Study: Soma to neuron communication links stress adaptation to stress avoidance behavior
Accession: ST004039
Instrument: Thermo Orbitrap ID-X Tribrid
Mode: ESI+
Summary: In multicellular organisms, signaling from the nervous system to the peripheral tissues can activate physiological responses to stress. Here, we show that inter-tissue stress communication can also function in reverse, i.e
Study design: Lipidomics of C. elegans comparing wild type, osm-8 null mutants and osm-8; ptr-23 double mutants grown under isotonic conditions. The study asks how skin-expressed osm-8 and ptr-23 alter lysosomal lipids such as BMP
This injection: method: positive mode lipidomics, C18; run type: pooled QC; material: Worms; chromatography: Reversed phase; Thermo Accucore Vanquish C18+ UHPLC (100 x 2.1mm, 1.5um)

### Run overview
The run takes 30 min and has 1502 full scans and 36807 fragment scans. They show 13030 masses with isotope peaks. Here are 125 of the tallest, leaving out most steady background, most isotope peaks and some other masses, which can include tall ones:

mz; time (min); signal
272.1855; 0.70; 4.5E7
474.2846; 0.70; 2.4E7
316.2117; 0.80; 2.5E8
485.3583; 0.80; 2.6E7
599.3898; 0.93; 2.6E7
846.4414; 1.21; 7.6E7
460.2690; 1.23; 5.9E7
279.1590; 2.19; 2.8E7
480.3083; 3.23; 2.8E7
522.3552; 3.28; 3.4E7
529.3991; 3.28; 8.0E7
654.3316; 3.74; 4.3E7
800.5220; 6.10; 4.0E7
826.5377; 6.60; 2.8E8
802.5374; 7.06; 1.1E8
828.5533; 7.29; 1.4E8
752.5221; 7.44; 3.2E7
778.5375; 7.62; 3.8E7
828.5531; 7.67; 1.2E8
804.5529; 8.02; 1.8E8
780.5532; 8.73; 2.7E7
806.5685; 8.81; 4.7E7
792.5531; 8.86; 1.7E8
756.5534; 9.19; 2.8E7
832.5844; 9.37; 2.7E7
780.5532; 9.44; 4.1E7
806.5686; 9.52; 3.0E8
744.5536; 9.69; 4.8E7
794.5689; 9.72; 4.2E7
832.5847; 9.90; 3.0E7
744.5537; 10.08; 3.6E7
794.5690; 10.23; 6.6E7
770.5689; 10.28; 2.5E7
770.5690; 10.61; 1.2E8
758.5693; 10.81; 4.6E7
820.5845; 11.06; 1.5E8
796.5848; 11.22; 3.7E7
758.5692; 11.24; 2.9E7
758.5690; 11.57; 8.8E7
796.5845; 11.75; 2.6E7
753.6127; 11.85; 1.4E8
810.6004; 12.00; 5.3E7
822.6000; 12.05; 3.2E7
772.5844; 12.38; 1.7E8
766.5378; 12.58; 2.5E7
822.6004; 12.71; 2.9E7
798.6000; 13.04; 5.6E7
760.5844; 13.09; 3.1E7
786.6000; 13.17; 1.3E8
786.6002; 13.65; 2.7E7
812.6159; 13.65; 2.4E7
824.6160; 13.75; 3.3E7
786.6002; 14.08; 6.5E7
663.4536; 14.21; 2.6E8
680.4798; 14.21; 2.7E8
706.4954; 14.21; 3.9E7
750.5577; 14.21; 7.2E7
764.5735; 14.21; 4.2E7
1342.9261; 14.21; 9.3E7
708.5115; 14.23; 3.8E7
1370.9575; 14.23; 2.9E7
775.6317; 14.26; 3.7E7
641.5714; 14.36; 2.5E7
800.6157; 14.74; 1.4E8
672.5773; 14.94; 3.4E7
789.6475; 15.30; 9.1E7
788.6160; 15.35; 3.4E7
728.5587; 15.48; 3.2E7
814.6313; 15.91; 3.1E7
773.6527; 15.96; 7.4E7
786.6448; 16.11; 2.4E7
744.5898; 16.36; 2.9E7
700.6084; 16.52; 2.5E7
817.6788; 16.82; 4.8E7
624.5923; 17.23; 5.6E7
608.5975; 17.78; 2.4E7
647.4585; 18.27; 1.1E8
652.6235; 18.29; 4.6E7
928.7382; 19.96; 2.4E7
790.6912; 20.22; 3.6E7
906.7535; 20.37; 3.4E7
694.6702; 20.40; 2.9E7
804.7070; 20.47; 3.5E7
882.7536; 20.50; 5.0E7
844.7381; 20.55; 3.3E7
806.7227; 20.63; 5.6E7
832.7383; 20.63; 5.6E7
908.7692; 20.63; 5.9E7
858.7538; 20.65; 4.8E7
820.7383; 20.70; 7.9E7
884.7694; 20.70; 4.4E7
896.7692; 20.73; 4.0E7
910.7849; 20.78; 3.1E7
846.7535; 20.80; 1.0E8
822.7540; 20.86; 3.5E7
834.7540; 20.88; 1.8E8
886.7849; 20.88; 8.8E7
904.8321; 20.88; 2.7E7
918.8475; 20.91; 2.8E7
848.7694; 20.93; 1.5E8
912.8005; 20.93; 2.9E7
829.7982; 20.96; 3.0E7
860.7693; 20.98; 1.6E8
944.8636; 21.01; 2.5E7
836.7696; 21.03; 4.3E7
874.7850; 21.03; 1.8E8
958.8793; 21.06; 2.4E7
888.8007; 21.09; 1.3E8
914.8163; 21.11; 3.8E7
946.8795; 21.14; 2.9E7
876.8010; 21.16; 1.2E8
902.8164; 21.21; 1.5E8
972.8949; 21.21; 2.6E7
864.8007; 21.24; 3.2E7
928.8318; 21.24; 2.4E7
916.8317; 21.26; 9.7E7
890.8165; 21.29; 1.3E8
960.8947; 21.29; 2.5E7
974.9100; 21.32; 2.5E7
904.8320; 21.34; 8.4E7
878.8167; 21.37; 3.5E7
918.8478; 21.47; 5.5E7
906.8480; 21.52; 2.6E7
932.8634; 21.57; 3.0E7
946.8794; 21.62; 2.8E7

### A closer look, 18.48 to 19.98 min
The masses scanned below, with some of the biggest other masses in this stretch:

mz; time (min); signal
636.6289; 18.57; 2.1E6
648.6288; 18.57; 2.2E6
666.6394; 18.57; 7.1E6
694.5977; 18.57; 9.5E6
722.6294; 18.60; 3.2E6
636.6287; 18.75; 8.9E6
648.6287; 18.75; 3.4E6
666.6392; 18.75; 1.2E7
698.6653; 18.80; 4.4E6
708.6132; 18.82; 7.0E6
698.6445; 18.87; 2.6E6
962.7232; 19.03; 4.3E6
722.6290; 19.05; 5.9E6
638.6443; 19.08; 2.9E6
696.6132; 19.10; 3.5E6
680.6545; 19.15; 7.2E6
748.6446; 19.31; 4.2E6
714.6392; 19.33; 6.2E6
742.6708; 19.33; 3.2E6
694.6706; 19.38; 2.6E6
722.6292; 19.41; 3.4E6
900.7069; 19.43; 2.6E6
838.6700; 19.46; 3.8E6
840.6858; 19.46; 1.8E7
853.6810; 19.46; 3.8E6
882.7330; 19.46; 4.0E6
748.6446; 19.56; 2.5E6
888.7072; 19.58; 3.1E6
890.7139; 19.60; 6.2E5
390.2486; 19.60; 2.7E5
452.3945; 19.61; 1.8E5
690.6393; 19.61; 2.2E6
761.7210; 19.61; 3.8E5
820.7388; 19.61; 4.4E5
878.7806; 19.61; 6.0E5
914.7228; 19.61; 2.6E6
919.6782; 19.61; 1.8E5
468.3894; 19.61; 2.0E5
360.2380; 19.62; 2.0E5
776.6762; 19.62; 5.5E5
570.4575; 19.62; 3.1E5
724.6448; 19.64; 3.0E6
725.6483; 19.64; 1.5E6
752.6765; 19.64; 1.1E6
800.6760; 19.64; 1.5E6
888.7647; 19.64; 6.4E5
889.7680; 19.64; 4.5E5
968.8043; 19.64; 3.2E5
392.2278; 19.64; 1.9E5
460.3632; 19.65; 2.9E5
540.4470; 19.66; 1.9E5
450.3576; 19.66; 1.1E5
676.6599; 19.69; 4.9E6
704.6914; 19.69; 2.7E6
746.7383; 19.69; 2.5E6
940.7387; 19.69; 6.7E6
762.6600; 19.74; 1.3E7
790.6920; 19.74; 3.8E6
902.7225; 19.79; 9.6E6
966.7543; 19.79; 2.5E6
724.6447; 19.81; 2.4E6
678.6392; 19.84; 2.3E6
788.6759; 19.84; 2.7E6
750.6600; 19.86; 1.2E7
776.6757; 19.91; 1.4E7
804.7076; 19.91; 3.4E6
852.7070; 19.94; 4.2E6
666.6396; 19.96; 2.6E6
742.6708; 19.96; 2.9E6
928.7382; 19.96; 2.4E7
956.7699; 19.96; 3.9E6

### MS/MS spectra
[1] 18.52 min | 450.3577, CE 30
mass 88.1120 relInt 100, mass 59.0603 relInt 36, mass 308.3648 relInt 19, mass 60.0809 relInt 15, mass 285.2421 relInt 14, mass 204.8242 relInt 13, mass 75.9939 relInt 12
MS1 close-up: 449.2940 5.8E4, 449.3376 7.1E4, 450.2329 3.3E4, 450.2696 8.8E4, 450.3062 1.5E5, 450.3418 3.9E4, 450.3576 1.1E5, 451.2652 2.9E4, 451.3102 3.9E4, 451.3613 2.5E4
By mass alone: 88.1120 C5H14N+, 60.0809 C3H10N+, 59.0603 C2H7N2+. No confident formula. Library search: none. The spectrum may be mixed.

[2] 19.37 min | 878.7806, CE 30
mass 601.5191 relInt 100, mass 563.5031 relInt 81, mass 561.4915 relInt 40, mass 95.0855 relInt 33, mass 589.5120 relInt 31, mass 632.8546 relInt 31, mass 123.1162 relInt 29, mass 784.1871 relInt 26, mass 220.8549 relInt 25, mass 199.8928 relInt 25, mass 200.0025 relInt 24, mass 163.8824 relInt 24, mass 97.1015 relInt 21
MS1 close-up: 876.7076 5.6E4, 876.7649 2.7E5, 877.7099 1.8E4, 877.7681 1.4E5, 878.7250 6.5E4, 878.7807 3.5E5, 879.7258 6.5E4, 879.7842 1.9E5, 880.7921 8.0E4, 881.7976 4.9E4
Best ion formula, uncertain: C54H104NO7+. This scan alone may not settle the call. Some main peaks are unassigned, so the spectrum may be mixed.

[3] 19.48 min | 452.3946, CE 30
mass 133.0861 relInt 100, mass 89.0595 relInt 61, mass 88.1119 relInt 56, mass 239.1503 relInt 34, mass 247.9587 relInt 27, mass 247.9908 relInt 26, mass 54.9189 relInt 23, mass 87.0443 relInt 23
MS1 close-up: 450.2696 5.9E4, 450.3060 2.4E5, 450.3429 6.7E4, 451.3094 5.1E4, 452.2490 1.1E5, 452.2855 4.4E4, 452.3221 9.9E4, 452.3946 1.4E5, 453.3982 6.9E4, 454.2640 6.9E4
Best ion formula, uncertain: C24H54NO6+. Likely class: Organooxygen compounds. The spectrum may be mixed.
Assigned peaks: 87.0443 = C4H7O2+

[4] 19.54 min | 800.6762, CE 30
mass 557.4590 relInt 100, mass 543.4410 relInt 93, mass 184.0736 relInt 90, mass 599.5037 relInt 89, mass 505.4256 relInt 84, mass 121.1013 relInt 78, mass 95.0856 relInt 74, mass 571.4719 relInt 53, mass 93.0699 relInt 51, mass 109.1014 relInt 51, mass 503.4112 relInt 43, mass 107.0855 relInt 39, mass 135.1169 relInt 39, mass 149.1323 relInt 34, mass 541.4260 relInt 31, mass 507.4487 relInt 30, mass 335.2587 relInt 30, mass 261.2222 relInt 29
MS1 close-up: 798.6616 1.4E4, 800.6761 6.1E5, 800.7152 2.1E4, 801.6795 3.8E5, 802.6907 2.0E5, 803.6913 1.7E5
triacylglycerol; TG 47:5; C50H86O6; [M+NH4]+.
Assigned peaks: 599.5037 = C39H67O4+; 571.4719 = C37H63O4+; 543.4410 = C35H59O4+; 505.4256 = C32H57O4+; 149.1323 = C11H17+; 135.1169 = C10H15+; 121.1013 = C9H13+; 109.1014 = C8H13+; 107.0855 = C8H11+; 95.0856 = C7H11+; 93.0699 = C7H9+

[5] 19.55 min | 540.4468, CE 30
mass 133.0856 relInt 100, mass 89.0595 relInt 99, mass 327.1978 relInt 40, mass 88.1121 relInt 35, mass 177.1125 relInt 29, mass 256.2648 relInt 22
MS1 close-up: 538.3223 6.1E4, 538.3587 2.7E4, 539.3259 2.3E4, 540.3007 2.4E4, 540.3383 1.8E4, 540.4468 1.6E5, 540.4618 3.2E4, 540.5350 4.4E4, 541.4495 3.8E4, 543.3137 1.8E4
The ion is C28H62NO8+. Likely class: Organooxygen compounds.

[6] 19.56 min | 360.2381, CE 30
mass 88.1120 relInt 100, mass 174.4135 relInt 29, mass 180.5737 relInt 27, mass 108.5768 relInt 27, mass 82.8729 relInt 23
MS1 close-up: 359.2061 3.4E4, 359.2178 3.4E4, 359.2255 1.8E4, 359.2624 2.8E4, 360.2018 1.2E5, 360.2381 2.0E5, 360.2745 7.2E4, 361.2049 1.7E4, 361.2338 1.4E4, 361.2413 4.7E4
Best ion formula, uncertain: C18H34NO6+. This scan alone may not settle the call. Some main peaks are unassigned, so the spectrum may be mixed.

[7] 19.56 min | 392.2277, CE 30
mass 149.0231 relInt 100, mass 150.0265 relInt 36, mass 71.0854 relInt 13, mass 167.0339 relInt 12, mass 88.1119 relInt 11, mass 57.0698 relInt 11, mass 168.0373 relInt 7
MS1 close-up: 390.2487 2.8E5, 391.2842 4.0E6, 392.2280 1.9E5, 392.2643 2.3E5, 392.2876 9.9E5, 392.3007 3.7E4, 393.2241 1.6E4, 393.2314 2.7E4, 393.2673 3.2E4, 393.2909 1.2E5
Best ion formula, uncertain: C18H34NO8+. The call may need more than this one scan. The spectrum may be mixed.
Assigned peaks: 167.0339 = C8H7O4+; 149.0231 = C8H5O3+; 71.0854 = C5H11+; 57.0698 = C4H9+

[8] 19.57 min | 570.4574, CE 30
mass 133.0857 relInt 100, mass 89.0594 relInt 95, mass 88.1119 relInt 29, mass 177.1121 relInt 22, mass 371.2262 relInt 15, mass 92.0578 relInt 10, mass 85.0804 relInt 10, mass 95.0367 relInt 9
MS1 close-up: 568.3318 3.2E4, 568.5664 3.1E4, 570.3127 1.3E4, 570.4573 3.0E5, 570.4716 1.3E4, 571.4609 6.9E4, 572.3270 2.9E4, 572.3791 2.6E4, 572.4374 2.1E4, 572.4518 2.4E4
The ion is C29H64NO9+. Likely class: Organooxygen compounds.
Assigned peaks: 371.2262 = C16H35O9+; 177.1121 = C8H17O4+; 133.0857 = C6H13O3+; 89.0594 = C4H9O2+

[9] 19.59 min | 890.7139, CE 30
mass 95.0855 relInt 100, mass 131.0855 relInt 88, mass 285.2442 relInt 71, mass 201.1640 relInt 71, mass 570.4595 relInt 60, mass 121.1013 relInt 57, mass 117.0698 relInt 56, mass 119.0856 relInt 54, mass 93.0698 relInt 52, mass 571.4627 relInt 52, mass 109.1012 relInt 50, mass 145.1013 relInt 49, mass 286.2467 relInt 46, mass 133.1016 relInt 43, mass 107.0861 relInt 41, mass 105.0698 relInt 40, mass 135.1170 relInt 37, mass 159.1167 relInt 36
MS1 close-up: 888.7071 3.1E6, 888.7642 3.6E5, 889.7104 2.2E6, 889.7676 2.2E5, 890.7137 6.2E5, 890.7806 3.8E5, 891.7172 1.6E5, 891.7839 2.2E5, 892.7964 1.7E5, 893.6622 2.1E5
Best ion formula, uncertain: C57H94NO6+. The selected precursor is its M+2 isotope peak.

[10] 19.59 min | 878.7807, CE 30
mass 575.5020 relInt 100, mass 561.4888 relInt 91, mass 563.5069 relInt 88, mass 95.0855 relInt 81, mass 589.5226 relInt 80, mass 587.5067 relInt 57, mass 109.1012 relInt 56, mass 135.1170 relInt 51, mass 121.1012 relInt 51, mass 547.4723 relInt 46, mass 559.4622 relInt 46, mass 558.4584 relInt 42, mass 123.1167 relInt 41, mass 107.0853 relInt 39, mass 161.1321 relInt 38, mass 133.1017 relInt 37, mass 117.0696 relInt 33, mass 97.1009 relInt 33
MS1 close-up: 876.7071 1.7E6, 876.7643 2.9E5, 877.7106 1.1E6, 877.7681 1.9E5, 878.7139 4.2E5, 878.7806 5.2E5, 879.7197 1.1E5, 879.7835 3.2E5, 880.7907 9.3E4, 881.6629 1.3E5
Best ion formula, uncertain: C54H104NO7+.
Assigned peaks: 575.5020 = C37H67O4+; 547.4723 = C35H63O4+; 161.1321 = C12H17+; 135.1170 = C10H15+; 133.1017 = C10H13+; 123.1167 = C9H15+; 121.1012 = C9H13+; 117.0696 = C9H9+; 109.1012 = C8H13+; 107.0853 = C8H11+; 97.1009 = C7H13+; 95.0855 = C7H11+

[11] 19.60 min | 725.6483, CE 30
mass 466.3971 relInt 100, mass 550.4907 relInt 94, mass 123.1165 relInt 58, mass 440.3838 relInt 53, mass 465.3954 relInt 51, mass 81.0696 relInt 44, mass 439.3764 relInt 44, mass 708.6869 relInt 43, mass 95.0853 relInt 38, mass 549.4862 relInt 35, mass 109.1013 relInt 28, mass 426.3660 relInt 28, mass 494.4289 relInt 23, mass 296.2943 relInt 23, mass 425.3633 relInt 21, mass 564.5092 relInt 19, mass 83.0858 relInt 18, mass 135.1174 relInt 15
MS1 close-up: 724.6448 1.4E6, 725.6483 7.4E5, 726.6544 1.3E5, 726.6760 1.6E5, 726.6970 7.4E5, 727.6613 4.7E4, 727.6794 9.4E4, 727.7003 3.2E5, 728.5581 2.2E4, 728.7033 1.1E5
The ion is C44H86NO6+. The selected precursor is its M+1 isotope peak.

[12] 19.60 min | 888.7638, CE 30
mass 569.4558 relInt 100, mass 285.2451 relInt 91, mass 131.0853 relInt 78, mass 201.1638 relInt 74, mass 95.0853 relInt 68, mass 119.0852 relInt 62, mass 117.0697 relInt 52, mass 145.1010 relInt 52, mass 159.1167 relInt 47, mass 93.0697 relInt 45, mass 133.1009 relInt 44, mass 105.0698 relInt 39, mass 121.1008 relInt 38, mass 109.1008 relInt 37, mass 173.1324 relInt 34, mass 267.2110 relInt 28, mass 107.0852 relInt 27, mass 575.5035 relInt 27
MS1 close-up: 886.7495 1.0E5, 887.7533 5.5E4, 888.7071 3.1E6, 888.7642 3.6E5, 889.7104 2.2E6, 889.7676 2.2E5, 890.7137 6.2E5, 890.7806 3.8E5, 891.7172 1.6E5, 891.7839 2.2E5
Best ion formula, uncertain: C55H102NO7+. The spectrum may be mixed.
Assigned peaks: 575.5035 = C37H67O4+; 285.2451 = C20H31N+•; 267.2110 = C20H27+; 201.1638 = C15H21+; 173.1324 = C13H17+; 159.1167 = C12H15+; 145.1010 = C11H13+; 133.1009 = C10H13+; 131.0853 = C10H11+; 121.1008 = C9H13+; 119.0852 = C9H11+; 117.0697 = C9H9+; 109.1008 = C8H13+; 107.0852 = C8H11+; 105.0698 = C8H9+; 95.0853 = C7H11+; 93.0697 = C7H9+

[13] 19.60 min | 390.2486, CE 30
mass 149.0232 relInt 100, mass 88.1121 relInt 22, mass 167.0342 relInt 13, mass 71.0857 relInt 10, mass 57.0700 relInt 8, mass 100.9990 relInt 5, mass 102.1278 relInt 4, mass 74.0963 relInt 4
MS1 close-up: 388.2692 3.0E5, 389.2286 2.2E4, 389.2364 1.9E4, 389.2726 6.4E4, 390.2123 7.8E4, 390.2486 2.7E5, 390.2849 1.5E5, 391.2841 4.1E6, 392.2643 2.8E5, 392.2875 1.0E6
By mass alone: 88.1121 C5H14N+, 71.0857 C5H11+, 57.0700 C4H9+. No confident formula. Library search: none.

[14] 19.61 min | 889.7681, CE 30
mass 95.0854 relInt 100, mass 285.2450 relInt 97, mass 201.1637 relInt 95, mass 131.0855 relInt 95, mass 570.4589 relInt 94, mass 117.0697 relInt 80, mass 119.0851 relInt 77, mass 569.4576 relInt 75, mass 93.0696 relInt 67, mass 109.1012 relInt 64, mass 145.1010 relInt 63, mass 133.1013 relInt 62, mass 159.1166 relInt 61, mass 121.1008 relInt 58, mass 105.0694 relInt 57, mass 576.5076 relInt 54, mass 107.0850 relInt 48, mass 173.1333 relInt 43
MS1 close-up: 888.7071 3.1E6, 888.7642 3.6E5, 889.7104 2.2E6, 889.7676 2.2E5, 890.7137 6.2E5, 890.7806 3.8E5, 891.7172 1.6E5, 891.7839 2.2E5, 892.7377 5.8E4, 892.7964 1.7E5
Best ion formula, uncertain: C55H102NO7+. Likely class: Glycerolipids. The selected precursor is its M+1 isotope peak. The spectrum may be mixed.

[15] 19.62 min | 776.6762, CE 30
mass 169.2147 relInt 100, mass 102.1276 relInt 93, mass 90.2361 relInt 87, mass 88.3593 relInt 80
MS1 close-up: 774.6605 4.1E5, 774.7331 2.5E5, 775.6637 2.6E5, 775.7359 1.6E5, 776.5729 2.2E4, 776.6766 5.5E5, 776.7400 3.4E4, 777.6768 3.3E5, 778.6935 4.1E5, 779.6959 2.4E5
The ion is C48H90NO6+. This scan alone may not settle the call. Some main peaks are unassigned, so the spectrum may be mixed.

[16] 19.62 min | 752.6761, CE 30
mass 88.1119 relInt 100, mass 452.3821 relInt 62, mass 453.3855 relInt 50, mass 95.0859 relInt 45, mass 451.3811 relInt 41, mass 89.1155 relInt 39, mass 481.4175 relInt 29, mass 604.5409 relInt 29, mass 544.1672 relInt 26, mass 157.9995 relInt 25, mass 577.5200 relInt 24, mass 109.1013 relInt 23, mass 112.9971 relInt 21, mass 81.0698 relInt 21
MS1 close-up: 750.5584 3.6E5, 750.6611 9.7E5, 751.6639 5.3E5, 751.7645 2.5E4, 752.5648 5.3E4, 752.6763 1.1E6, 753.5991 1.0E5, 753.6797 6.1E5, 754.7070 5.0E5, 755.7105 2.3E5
The ion is C46H90NO6+. This scan alone may not settle the call.

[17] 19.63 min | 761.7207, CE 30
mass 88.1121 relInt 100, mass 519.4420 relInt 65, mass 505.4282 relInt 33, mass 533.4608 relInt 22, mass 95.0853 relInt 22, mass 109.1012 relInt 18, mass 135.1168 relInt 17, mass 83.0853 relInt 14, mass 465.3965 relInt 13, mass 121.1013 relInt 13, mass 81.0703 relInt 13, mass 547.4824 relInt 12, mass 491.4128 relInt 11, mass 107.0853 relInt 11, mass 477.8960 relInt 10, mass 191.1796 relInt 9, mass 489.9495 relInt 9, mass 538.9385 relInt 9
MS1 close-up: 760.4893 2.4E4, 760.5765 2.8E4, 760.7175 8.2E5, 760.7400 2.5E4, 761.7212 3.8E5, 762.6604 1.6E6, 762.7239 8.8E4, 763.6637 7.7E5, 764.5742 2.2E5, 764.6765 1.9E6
By mass alone: 135.1168 C10H15+, 121.1013 C9H13+, 109.1012 C8H13+, 107.0853 C8H11+, 95.0853 C7H11+, 88.1121 C5H14N+, 83.0853 C6H11+. No confident formula. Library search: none.

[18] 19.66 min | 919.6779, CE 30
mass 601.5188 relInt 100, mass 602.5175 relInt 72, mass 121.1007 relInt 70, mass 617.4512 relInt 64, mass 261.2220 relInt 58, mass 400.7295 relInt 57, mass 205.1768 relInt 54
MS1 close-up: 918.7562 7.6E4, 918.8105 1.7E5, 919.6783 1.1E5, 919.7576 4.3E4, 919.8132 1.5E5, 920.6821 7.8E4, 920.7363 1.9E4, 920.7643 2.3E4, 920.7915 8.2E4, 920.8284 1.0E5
The ion is C59H92NaO6+. Another ion of the same compound would help confirm this. The spectrum may be mixed.

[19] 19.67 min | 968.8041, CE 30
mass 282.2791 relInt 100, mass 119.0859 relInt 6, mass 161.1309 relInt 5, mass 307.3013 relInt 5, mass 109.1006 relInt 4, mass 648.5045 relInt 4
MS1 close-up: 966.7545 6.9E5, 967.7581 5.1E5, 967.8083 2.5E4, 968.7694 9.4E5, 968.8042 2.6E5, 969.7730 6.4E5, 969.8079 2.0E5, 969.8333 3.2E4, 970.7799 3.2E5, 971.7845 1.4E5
Best ion formula, uncertain: C57H111NO8P+. The spectrum may be mixed.
Assigned peaks: 282.2791 = C18H36NO+; 119.0859 = C9H11+; 109.1006 = C8H13+

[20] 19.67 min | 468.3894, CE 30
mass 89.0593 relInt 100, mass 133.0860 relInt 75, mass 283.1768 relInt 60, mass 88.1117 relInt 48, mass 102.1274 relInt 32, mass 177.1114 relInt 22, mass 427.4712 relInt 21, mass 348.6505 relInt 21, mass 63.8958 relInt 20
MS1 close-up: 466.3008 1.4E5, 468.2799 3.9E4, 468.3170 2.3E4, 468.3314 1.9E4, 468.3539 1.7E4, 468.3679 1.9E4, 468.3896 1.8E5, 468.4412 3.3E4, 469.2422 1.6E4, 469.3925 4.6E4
Best ion formula, uncertain: C24H54NO7+. Likely class: Organooxygen compounds.

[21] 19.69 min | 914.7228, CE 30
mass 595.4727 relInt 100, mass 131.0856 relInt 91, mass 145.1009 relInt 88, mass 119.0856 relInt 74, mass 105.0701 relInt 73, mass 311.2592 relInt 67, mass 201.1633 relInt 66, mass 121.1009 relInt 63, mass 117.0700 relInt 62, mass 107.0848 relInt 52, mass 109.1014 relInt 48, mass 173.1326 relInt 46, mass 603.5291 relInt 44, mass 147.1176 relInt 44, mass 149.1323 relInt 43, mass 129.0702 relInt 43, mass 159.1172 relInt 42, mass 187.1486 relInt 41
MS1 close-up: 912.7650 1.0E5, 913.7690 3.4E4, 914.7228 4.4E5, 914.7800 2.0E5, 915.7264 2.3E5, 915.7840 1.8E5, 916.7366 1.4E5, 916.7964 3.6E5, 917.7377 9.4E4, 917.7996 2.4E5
The ion is C59H96NO6+. Likely class: Glycerolipids.
Assigned peaks: 595.4727 = C39H63O4+; 311.2592 = C22H33N+•; 201.1633 = C15H21+; 187.1486 = C14H19+; 173.1326 = C13H17+; 159.1172 = C12H15+; 149.1323 = C11H17+; 145.1009 = C11H13+; 131.0856 = C10H11+; 129.0702 = C10H9+; 121.1009 = C9H13+; 119.0856 = C9H11+; 117.0700 = C9H9+; 109.1014 = C8H13+; 107.0848 = C8H11+; 105.0701 = C8H9+

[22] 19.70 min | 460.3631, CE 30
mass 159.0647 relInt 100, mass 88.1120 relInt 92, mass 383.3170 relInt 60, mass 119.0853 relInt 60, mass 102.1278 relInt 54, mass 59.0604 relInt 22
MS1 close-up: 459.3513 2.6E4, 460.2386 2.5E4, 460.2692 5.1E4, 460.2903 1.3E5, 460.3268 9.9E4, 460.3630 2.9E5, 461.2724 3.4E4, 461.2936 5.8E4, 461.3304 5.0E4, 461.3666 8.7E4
The ion is C25H50NO6+.
Assigned peaks: 159.0647 = C7H11O4+; 119.0853 = C9H11+

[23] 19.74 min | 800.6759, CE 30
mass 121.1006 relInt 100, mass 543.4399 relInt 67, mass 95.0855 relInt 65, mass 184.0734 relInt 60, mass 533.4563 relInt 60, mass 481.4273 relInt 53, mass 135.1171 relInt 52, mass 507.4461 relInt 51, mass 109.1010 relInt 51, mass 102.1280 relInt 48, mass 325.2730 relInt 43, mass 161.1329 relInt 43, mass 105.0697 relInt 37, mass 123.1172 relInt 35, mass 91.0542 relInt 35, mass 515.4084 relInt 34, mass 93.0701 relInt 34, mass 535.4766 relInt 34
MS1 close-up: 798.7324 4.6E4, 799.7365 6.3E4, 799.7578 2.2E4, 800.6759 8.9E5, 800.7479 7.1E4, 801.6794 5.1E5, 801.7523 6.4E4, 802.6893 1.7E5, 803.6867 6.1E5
Formula only (level 4): ion C50H90NO6+; adduct uncertain.
Assigned peaks: 543.4399 = C35H59O4+; 533.4563 = C34H61O4+; 515.4084 = C33H55O4+; 481.4273 = C33H55NO+•; 325.2730 = C20H37O3+; 161.1329 = C12H17+; 135.1171 = C10H15+; 123.1172 = C9H15+; 121.1006 = C9H13+; 109.1010 = C8H13+; 105.0697 = C8H9+; 102.1280 = C6H16N+; 95.0855 = C7H11+; 93.0701 = C7H9+; 91.0542 = C7H7+

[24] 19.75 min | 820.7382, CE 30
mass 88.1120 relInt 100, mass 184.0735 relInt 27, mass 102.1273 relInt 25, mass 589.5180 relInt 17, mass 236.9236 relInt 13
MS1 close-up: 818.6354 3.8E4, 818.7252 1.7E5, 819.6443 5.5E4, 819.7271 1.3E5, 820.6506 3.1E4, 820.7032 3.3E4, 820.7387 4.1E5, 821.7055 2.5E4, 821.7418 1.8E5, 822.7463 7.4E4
The ion is C51H98NO6+. Likely class: Glycerolipids.
Assigned peaks: 589.5180 = C38H69O4+

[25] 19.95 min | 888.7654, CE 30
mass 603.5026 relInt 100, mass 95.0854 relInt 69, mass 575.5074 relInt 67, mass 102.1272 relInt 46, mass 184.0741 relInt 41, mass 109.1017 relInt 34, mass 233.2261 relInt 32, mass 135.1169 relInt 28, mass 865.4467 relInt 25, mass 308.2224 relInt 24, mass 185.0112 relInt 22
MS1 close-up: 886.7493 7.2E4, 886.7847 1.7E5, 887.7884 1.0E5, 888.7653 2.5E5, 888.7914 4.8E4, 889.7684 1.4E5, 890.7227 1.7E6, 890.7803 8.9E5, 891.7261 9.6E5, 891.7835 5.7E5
By mass alone: 135.1169 C10H15+, 102.1272 C6H16N+, 95.0854 C7H11+. No confident formula. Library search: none.

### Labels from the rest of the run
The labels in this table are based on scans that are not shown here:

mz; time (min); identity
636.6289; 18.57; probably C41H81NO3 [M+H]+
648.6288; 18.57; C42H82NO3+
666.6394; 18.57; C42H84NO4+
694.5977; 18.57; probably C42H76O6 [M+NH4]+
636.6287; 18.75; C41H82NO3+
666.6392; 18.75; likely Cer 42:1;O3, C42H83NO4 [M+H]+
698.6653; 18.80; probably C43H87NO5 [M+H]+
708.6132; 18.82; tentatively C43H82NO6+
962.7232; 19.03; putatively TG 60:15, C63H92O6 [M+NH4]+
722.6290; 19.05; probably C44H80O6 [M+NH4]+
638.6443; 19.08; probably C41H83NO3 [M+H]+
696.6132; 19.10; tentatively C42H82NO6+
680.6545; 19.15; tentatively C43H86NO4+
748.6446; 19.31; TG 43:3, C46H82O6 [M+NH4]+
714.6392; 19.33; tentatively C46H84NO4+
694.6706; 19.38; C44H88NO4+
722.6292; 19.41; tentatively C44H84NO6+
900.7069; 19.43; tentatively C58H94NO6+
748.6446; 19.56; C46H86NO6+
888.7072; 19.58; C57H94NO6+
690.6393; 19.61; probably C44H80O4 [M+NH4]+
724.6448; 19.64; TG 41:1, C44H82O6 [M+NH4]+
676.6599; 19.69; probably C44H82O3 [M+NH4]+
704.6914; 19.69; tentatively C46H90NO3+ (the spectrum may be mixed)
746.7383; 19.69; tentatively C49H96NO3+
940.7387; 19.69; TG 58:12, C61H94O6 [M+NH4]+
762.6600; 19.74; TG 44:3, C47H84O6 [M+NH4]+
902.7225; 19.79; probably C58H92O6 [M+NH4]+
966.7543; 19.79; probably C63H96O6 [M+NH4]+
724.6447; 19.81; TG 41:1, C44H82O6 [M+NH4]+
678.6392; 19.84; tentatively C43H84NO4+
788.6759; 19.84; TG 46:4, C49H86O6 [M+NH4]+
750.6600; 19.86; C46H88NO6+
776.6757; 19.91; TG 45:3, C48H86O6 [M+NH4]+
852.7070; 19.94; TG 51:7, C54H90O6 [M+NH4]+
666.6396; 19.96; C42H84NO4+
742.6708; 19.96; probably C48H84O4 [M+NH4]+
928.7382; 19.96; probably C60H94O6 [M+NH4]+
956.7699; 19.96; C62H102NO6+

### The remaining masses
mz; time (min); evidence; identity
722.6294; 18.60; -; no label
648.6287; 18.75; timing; probably [M+H-H2O]+ of the molecule that gives 666.6392 (likely Cer 42:1;O3)
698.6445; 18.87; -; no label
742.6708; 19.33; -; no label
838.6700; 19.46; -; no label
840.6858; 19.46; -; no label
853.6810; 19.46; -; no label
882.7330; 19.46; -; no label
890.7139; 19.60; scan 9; perhaps an isotope peak of C57H94NO6+
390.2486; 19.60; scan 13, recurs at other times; no label (perhaps background, or a peak's tail)
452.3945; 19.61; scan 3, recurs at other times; tentatively C24H54NO6+ (the spectrum may be mixed) (perhaps background, or a peak's tail)
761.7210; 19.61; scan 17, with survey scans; probably an isotope peak of 760.7176
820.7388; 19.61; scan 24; C51H98NO6+
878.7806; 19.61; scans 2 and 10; tentatively C54H104NO7+ (the spectrum may be mixed)
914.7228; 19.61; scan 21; C59H96NO6+
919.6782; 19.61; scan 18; probably C59H92NaO6+ (the spectrum may be mixed)
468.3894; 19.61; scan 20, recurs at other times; tentatively C24H54NO7+ (perhaps background, or a peak's tail)
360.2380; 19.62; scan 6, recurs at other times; tentatively C18H34NO6+ (the spectrum may be mixed) (perhaps background, or a peak's tail)
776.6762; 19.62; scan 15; probably C48H90NO6+ (the spectrum may be mixed)
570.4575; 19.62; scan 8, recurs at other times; C29H64NO9+ (perhaps background, or a peak's tail)
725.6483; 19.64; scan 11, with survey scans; probably an isotope peak of 724.6448
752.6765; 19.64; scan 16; probably C46H90NO6+
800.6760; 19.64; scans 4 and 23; TG 47:5, C50H86O6 [M+NH4]+
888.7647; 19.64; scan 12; tentatively C55H102NO7+ (the spectrum may be mixed)
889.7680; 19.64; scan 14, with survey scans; probably an isotope peak of 888.7647
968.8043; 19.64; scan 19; tentatively C57H111NO8P+ (the spectrum may be mixed)
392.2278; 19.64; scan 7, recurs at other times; tentatively C18H34NO8+ (the spectrum may be mixed) (perhaps background, or a peak's tail)
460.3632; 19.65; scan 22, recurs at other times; C25H50NO6+ (perhaps background, or a peak's tail)
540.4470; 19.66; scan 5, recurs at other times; C28H62NO8+ (perhaps background, or a peak's tail)
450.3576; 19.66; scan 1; no label
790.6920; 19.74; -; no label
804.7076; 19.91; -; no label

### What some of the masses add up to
- At 18.75 min, 2 masses probably come from one molecule, likely Cer 42:1;O3 (C42H83NO4): 666.6392 [M+H]+ and 648.6287 [M+H-H2O]+.